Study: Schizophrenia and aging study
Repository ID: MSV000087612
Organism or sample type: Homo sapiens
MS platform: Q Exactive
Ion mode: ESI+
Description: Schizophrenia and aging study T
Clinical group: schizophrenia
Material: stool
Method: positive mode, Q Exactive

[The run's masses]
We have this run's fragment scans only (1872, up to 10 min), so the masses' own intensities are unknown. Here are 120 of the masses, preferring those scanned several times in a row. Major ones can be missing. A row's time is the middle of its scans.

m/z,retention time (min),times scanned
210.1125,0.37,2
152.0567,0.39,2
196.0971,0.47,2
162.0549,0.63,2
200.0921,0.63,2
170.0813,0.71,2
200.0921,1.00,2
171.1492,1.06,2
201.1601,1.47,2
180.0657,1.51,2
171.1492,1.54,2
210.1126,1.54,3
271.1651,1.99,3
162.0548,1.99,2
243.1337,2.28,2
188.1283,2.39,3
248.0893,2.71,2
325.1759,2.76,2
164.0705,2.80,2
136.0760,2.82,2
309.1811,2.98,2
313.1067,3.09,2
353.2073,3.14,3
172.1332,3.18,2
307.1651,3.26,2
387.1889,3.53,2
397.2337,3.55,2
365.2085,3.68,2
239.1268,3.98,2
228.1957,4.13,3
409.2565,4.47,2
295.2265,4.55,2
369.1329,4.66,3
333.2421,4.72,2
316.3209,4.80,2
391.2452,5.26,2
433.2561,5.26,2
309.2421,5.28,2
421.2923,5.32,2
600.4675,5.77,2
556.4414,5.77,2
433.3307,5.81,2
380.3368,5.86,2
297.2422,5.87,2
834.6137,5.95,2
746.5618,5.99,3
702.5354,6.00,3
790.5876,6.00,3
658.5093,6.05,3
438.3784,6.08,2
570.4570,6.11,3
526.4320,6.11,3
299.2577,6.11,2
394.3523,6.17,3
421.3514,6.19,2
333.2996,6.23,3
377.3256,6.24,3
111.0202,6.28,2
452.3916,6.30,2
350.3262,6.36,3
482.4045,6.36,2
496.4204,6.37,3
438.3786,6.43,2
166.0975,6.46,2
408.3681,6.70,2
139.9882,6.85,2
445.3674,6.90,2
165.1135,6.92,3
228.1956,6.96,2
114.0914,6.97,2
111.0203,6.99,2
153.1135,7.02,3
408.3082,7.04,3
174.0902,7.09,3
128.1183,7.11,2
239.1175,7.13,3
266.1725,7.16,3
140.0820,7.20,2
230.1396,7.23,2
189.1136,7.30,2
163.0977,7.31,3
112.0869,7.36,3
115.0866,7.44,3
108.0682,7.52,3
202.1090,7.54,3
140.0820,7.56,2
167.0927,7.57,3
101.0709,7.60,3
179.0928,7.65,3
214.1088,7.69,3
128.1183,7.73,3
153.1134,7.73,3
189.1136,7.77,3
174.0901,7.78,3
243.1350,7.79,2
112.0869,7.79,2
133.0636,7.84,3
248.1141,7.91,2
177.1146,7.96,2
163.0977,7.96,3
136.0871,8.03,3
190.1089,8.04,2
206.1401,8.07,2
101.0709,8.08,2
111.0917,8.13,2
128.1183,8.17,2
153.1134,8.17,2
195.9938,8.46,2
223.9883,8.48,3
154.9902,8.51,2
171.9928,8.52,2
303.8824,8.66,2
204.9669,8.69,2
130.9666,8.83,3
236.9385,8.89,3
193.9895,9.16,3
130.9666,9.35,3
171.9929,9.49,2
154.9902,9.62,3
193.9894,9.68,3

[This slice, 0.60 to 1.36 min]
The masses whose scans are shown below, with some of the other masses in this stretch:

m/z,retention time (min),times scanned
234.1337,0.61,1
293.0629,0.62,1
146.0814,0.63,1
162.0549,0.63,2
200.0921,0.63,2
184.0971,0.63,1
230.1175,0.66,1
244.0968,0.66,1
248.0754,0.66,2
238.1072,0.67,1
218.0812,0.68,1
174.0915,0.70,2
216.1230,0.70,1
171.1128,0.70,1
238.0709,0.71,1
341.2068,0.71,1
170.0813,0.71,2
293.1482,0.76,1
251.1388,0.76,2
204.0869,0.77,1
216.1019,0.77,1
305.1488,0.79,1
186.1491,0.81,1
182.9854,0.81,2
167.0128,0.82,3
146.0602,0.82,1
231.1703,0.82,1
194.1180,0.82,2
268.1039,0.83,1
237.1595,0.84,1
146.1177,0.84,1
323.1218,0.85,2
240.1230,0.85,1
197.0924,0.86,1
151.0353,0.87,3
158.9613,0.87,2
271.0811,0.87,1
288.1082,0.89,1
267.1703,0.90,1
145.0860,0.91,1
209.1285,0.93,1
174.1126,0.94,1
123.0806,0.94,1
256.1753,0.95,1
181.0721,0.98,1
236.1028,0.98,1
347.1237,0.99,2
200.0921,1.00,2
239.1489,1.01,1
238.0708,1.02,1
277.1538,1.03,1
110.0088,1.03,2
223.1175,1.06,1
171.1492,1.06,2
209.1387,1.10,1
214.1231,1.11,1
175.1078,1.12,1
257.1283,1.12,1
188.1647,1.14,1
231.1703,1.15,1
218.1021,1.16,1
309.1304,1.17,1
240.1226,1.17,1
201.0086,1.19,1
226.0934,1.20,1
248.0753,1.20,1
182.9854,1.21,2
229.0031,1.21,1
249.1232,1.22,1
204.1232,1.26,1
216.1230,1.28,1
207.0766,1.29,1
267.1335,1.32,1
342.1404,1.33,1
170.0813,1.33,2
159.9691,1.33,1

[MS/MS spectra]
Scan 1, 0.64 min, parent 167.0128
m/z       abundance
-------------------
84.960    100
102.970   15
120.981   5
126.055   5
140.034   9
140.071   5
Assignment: Likely calcium adduct ion: CaC5H7N2O2+. (p = 0.86)

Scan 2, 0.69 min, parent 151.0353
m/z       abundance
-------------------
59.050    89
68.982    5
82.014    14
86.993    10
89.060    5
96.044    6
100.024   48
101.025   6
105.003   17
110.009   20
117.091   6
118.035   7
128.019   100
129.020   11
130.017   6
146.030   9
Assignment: Likely magnesium adduct ion: MgC5H7N2O2+. This scan alone may not settle the call. (p = 0.77)

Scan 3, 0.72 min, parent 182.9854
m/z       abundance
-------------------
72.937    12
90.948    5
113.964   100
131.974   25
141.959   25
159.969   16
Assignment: Reads as inorganic or metal-containing ion. (p = 0.80)

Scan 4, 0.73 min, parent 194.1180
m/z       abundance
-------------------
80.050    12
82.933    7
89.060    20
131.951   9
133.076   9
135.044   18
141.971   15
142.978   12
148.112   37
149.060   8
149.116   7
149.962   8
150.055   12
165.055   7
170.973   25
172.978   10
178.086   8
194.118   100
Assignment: Composition C11H16NO2+; not identified further. This scan alone may not settle the call.

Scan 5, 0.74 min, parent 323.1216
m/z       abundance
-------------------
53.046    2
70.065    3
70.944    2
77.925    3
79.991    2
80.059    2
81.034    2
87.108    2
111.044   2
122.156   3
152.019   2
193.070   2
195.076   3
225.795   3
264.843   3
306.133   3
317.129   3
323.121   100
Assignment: Tentative composition C13H20N2NaO6+. Another ion of the same compound would help confirm this.

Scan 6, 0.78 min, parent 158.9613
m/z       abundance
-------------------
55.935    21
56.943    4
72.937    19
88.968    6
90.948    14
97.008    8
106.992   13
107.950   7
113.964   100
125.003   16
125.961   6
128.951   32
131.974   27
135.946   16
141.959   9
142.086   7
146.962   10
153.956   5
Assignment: Reads as salt cluster ion. (p = 0.80)

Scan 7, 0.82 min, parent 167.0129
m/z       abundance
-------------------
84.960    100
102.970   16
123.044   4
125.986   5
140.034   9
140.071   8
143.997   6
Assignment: Likely calcium adduct ion: CaC5H7N2O2+. (p = 0.86)

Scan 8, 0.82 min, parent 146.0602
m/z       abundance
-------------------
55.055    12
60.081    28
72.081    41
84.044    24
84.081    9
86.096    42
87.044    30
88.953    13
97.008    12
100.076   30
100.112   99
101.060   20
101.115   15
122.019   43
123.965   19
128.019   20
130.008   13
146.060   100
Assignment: Composition C9H8NO+; not identified further. This scan alone may not settle the call. Much of the strong signal is not assigned to this ion.

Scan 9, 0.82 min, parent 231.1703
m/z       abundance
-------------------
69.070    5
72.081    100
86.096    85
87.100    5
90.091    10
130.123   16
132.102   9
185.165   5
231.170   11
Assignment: [M+H]+ of C11H22N2O3. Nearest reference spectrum ValylIsoleucine, OC(=O)C(NC(=O)C(N)C(C)C)C(C)CC; the fit is partial, so an isomer is as likely.
Peaks:
  m/z 72.081 C4H10N+
  m/z 86.096 C5H12N+
  m/z 132.102 C6H14NO2+ (C5H9NO lost)
  m/z 185.165 C10H21N2O+ (CH2O2 lost)
  m/z 231.170 C11H23N2O3+ precursor

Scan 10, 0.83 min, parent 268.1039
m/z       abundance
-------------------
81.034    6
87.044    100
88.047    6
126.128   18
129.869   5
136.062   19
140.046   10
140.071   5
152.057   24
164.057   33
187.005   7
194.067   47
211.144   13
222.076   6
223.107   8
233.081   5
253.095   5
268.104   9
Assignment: C10H14N5O4+; most likely C10H13N5O4 as [M+H]+. No structure assigned. (p = 0.86).
Peaks:
  m/z 81.034 C5H5O+
  m/z 87.044 C4H7O2+
  m/z 136.062 C5H6N5+
  m/z 140.046 C5H6N3O2+
  m/z 140.071 C7H10NO2+
  m/z 152.057 C5H6N5O+
  m/z 164.057 C6H6N5O+
  m/z 194.067 C7H8N5O2+ (C3H6O2 lost)
  m/z 268.104 C10H14N5O4+ precursor

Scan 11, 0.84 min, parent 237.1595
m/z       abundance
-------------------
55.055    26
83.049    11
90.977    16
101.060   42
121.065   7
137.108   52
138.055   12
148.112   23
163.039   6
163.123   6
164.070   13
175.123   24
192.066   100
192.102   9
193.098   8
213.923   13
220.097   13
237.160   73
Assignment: Composition C13H21N2O2+; not identified further. This scan alone may not settle the call. (p = 0.97).
Peaks:
  m/z 55.055 C4H7+
  m/z 83.049 C5H7O+
  m/z 101.060 C5H9O2+
  m/z 121.065 C8H9O+
  m/z 137.108 C8H13N2+
  m/z 138.055 C7H8NO2+ (C6H13N lost)
  m/z 148.112 C10H14N+ (C3H7NO2 lost)
  m/z 163.123 C10H15N2+ (C3H6O2 lost)
  m/z 164.070 C9H10NO2+ (C4H11N lost)
  m/z 175.123 C11H15N2+ (C2H6O2 lost)
  m/z 192.102 C11H14NO2+ (C2H7N lost)
  m/z 193.098 C10H13N2O2+ (C3H8 lost)
  m/z 237.160 C13H21N2O2+ precursor

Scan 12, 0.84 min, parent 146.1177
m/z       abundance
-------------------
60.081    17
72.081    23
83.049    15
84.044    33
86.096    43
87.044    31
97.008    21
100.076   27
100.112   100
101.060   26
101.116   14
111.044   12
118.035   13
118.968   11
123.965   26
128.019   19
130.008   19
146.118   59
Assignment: Composition C7H16NO2+; not identified further. This scan alone may not settle the call. (p = 0.97).
Peaks:
  m/z 60.081 C3H10N+ (C4H6O2 lost)
  m/z 72.081 C4H10N+ (C3H6O2 lost)
  m/z 83.049 C5H7O+
  m/z 84.044 C4H6NO+
  m/z 86.096 C5H12N+ (C2H4O2 lost)
  m/z 87.044 C4H7O2+ (C3H9N lost)
  m/z 100.076 C5H10NO+ (C2H6O lost)
  m/z 100.112 C6H14N+ (CH2O2 lost)
  m/z 101.060 C5H9O2+ (C2H7N lost)
  m/z 146.118 C7H16NO2+ precursor

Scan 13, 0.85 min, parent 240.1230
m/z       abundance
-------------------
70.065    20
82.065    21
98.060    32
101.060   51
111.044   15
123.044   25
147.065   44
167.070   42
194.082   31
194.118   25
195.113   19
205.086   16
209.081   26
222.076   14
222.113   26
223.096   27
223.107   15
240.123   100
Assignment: C12H18NO4+; most likely C12H17NO4 as [M+H]+. No structure assigned. (p = 0.72).
Peaks:
  m/z 70.065 C4H8N+
  m/z 82.065 C5H8N+
  m/z 98.060 C5H8NO+
  m/z 101.060 C5H9O2+
  m/z 111.044 C6H7O2+
  m/z 123.044 C7H7O2+
  m/z 147.065 C6H11O4+ (C6H7N lost)
  m/z 167.070 C9H11O3+ (C3H7NO lost)
  m/z 194.082 C10H12NO3+ (C2H6O lost)
  m/z 194.118 C11H16NO2+ (CH2O2 lost)
  m/z 205.086 C12H13O3+ (H2O + NH3 lost)
  m/z 209.081 C11H13O4+ (CH5N lost)
  m/z 222.113 C12H16NO3+ (H2O lost)
  m/z 223.096 C12H15O4+ (NH3 lost)
  m/z 240.123 C12H18NO4+ precursor
Possible structures (probability):
  CC(CO)NC(Cc1ccc(O)cc1)C(=O)O as [M+H]+: 0.16
  3-(4-hydroxyphenyl)-2-(2-hydroxypropylamino)propanoic acid, CC(O)CNC(Cc1ccc(O)cc1)C(=O)O as [M+H]+: 0.12
  6-(4-hydroxyphenyl)-6-oxohexanoic acid, O=C(O)CCCCC(=O)c1ccc(O)cc1 as [M+NH4]+: 0.03
  something else: 0.69

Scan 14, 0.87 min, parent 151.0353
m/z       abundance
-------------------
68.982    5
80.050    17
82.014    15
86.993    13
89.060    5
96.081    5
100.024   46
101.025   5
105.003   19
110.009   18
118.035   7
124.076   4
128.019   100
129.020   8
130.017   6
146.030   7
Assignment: Likely magnesium adduct ion: MgC5H7N2O2+. (p = 0.79)

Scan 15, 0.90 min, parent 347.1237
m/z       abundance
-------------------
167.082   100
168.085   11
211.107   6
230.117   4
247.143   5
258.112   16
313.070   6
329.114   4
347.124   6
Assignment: C17H19N2O6+; most likely C17H18N2O6 as [M+H]+. No structure assigned. (p = 0.85).
Peaks:
  m/z 167.082 C8H11N2O2+
  m/z 211.107 C10H15N2O3+
  m/z 230.117 C14H16NO2+
  m/z 258.112 C15H16NO3+ (C2H3NO3 lost)
  m/z 329.114 C17H17N2O5+ (H2O lost)
  m/z 347.124 C17H19N2O6+ precursor

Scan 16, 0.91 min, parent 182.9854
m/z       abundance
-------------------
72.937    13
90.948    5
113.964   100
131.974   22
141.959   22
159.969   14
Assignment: Reads as inorganic or metal-containing ion. (p = 0.80)

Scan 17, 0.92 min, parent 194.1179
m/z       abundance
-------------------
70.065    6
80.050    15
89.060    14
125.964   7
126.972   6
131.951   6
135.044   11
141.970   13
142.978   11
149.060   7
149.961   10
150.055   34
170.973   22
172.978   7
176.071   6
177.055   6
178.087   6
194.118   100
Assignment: Tentative composition C11H16NO2+. (p = 0.68).
Peaks:
  m/z 70.065 C4H8N+
  m/z 80.050 C5H6N+
  m/z 135.044 C8H7O2+ (C3H9N lost)
  m/z 149.060 C9H9O2+ (C2H7N lost)
  m/z 150.055 C8H8NO2+ (C3H8 lost)
  m/z 178.087 C10H12NO2+ (CH4 lost)
  m/z 194.118 C11H16NO2+ precursor

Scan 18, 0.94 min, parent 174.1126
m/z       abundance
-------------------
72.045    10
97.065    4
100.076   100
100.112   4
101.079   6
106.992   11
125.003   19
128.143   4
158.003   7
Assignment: C8H16NO3+; most likely C8H15NO3 as [M+H]+. No structure assigned. (p = 0.71).
Peaks:
  m/z 72.045 C3H6NO+
  m/z 97.065 C6H9O+ (C2H7NO2 lost)
  m/z 100.076 C5H10NO+ (C3H6O2 lost)
  m/z 100.112 C6H14N+ (C2H2O3 lost)

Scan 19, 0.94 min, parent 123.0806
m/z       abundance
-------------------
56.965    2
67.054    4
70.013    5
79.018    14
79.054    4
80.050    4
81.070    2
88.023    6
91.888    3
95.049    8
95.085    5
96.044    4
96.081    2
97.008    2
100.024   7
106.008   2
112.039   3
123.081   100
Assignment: C8H11O+; most likely C8H10O as [M+H]+. No structure assigned.

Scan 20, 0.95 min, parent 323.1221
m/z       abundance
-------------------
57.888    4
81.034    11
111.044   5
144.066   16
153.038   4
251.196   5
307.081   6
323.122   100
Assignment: Tentative composition C13H20N2NaO6+. Another ion of the same compound would help confirm this. (p = 0.70).
Peaks:
  m/z 81.034 C5H5O+
  m/z 111.044 C6H7O2+
  m/z 144.066 C6H10NO3+
  m/z 323.122 C13H20N2NaO6+ precursor

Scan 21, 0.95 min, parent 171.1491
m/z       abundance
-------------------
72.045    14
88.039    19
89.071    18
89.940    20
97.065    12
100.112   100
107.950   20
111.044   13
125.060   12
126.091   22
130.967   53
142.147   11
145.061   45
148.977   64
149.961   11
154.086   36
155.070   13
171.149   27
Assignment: Tentative composition C9H19N2O+. Much of the strong signal is not assigned to this ion.

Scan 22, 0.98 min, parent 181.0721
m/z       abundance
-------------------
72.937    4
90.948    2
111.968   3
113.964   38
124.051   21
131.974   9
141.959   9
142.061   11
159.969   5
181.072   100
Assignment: Composition C7H9N4O2+; not identified further.

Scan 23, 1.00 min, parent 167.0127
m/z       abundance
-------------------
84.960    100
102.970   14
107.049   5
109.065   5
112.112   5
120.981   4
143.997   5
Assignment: Reads as inorganic or metal-containing ion. (p = 0.80)

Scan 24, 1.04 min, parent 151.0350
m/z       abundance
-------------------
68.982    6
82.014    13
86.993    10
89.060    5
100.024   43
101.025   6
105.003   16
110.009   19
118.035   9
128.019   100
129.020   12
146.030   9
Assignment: Likely magnesium adduct ion: MgC5H7N2O2+. (p = 0.79)

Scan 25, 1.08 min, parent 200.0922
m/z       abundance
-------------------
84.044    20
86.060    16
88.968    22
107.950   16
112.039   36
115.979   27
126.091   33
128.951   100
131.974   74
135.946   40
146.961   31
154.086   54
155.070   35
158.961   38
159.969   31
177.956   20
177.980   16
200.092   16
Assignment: Tentative composition C9H14NO4+. This scan alone may not settle the call. Much of the strong signal is not assigned to this ion.

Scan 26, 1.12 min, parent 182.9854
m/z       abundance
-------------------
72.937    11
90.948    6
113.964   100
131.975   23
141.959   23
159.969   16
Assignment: Reads as inorganic or metal-containing ion. (p = 0.80)

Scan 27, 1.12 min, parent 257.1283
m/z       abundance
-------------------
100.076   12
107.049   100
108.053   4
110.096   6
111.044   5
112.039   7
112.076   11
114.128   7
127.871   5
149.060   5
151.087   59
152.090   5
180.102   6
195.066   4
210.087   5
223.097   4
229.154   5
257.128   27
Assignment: Composition C15H17N2O2+; not identified further. (p = 0.93).
Peaks:
  m/z 100.076 C5H10NO+
  m/z 107.049 C7H7O+
  m/z 110.096 C7H12N+
  m/z 111.044 C6H7O2+
  m/z 112.039 C5H6NO2+
  m/z 112.076 C6H10NO+
  m/z 149.060 C9H9O2+
  m/z 151.087 C8H11N2O+
  m/z 180.102 C10H14NO2+ (C5H3N lost)
  m/z 257.128 C15H17N2O2+ precursor

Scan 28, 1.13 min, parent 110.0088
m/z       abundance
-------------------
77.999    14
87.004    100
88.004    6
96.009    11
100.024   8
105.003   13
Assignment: Likely magnesium adduct ion: MgC3H4NO2+. (p = 0.94)

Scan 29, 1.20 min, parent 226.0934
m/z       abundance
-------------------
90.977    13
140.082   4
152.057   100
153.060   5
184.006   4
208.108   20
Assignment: C8H12N5O3+; most likely C8H11N5O3 as [M+H]+. No structure assigned. This spectrum alone may not be enough to confirm it. (p = 0.70).
Peaks:
  m/z 140.082 C6H10N3O+ (C2H2N2O2 lost)
  m/z 152.057 C5H6N5O+ (C3H6O2 lost)
Possible structures for C8H11N5O3 [M+H]+ (probability):
  Acyclovir, Nc1nc(O)c2ncn(COCCO)c2n1: 0.50
  2-amino-7-(2-hydroxyethoxymethyl)-1H-purin-6-one, Nc1nc2ncn(COCCO)c2c(=O)[nH]1: 0.07
  something else: 0.43

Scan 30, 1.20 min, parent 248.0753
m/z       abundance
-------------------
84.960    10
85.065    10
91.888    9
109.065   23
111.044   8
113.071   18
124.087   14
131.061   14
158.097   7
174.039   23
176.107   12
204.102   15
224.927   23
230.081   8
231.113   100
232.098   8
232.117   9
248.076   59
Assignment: Appears at about the same time as scan 29, and together they fit one molecule, C8H11N5O3, as [M+H]+ there and [M+Na]+ here. Without that clue: By mass alone: 158.097 C11H12N+, 124.087 C6H10N3+, 113.071 C5H9N2O+, 111.044 C6H7O2+, 109.065 C7H9O+, 85.065 C5H9O+. Formula: undetermined. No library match.

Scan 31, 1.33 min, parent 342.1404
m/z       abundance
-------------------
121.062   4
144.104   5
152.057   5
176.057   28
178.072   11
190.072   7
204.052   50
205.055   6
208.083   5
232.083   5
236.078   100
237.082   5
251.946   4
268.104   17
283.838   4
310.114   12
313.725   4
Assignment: Losses from the precursor: CH4O to 310.114. Formula: undetermined. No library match.

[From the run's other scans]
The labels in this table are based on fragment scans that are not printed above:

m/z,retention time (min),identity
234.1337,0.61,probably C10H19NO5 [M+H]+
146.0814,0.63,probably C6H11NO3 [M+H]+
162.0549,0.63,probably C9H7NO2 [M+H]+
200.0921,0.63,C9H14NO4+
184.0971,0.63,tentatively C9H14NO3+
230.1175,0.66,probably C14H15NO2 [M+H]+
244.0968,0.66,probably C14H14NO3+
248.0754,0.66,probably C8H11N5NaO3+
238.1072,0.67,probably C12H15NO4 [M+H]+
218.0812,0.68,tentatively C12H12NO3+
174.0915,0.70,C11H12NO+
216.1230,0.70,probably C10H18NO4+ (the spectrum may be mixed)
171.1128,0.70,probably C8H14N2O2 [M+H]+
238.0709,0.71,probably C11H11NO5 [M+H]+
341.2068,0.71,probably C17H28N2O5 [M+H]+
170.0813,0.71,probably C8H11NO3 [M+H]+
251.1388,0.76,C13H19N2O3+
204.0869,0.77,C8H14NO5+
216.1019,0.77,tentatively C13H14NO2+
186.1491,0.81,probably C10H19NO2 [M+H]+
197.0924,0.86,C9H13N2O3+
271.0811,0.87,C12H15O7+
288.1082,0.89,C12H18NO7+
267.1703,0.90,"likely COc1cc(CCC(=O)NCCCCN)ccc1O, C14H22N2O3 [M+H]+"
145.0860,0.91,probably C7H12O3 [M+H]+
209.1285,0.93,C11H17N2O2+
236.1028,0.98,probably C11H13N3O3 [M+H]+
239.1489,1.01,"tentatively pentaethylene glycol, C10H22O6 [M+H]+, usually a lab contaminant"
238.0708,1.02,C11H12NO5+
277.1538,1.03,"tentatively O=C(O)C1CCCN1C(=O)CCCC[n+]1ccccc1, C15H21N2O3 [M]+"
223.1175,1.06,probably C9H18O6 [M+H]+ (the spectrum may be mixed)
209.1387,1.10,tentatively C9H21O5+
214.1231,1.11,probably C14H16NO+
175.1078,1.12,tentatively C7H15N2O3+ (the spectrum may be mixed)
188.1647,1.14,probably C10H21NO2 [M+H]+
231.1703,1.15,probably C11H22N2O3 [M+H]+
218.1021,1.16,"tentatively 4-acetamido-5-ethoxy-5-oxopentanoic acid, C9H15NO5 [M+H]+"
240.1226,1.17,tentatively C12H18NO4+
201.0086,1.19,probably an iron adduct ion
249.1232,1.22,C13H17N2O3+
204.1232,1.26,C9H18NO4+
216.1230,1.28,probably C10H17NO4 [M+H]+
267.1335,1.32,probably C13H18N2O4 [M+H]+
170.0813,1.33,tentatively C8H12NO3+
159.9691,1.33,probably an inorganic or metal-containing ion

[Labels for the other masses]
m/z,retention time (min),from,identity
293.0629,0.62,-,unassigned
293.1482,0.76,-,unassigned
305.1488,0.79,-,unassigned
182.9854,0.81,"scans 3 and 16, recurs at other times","probably an inorganic or metal-containing ion (perhaps background, or a peak's tail)"
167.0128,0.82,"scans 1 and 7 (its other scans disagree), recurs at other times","probably a calcium adduct ion (perhaps background, or a peak's tail)"
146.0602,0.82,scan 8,probably C9H8NO+ (the spectrum may be mixed)
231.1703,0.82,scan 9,"tentatively ValylIsoleucine or an isomer, C11H22N2O3 [M+H]+"
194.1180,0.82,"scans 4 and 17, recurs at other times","probably C11H16NO2+ (perhaps background, or a peak's tail)"
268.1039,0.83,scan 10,probably C10H13N5O4 [M+H]+
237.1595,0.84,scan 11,probably C13H21N2O2+
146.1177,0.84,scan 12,probably C7H16NO2+
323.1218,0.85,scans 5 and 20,tentatively C13H20N2NaO6+
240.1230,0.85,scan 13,probably C12H17NO4 [M+H]+
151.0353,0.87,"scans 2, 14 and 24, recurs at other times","probably a magnesium adduct ion (perhaps background, or a peak's tail)"
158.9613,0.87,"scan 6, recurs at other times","probably a salt cluster ion (perhaps background, or a peak's tail)"
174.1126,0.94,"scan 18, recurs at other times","probably C8H15NO3 [M+H]+ (perhaps background, or a peak's tail)"
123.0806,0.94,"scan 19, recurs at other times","probably C8H10O [M+H]+ (perhaps background, or a peak's tail)"
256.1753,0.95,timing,"probably [M+NH4]+ of the molecule that gives 239.1489 (tentatively pentaethylene glycol), usually a lab contaminant"
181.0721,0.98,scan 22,probably C7H9N4O2+
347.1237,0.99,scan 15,probably C17H18N2O6 [M+H]+
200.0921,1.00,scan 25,tentatively C9H14NO4+ (the spectrum may be mixed)
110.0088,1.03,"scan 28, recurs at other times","probably a magnesium adduct ion (perhaps background, or a peak's tail)"
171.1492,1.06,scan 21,tentatively C9H19N2O+ (the spectrum may be mixed)
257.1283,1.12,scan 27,C15H17N2O2+
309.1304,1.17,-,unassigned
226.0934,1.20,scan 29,probably C8H11N5O3 [M+H]+
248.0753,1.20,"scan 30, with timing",probably [M+Na]+ of the molecule that gives 226.0934 (C8H11N5O3)
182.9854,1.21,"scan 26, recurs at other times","probably an inorganic or metal-containing ion (perhaps background, or a peak's tail)"
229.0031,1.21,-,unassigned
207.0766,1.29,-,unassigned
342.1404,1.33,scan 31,unassigned

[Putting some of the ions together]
- At 1.01 min, 2 masses probably come from one molecule, tentatively pentaethylene glycol (C10H22O6), usually a lab contaminant: 239.1489 [M+H]+ and 256.1753 [M+NH4]+.
- At 1.20 min, 2 masses probably come from one molecule, C8H11N5O3: 226.0934 [M+H]+ and 248.0753 [M+Na]+.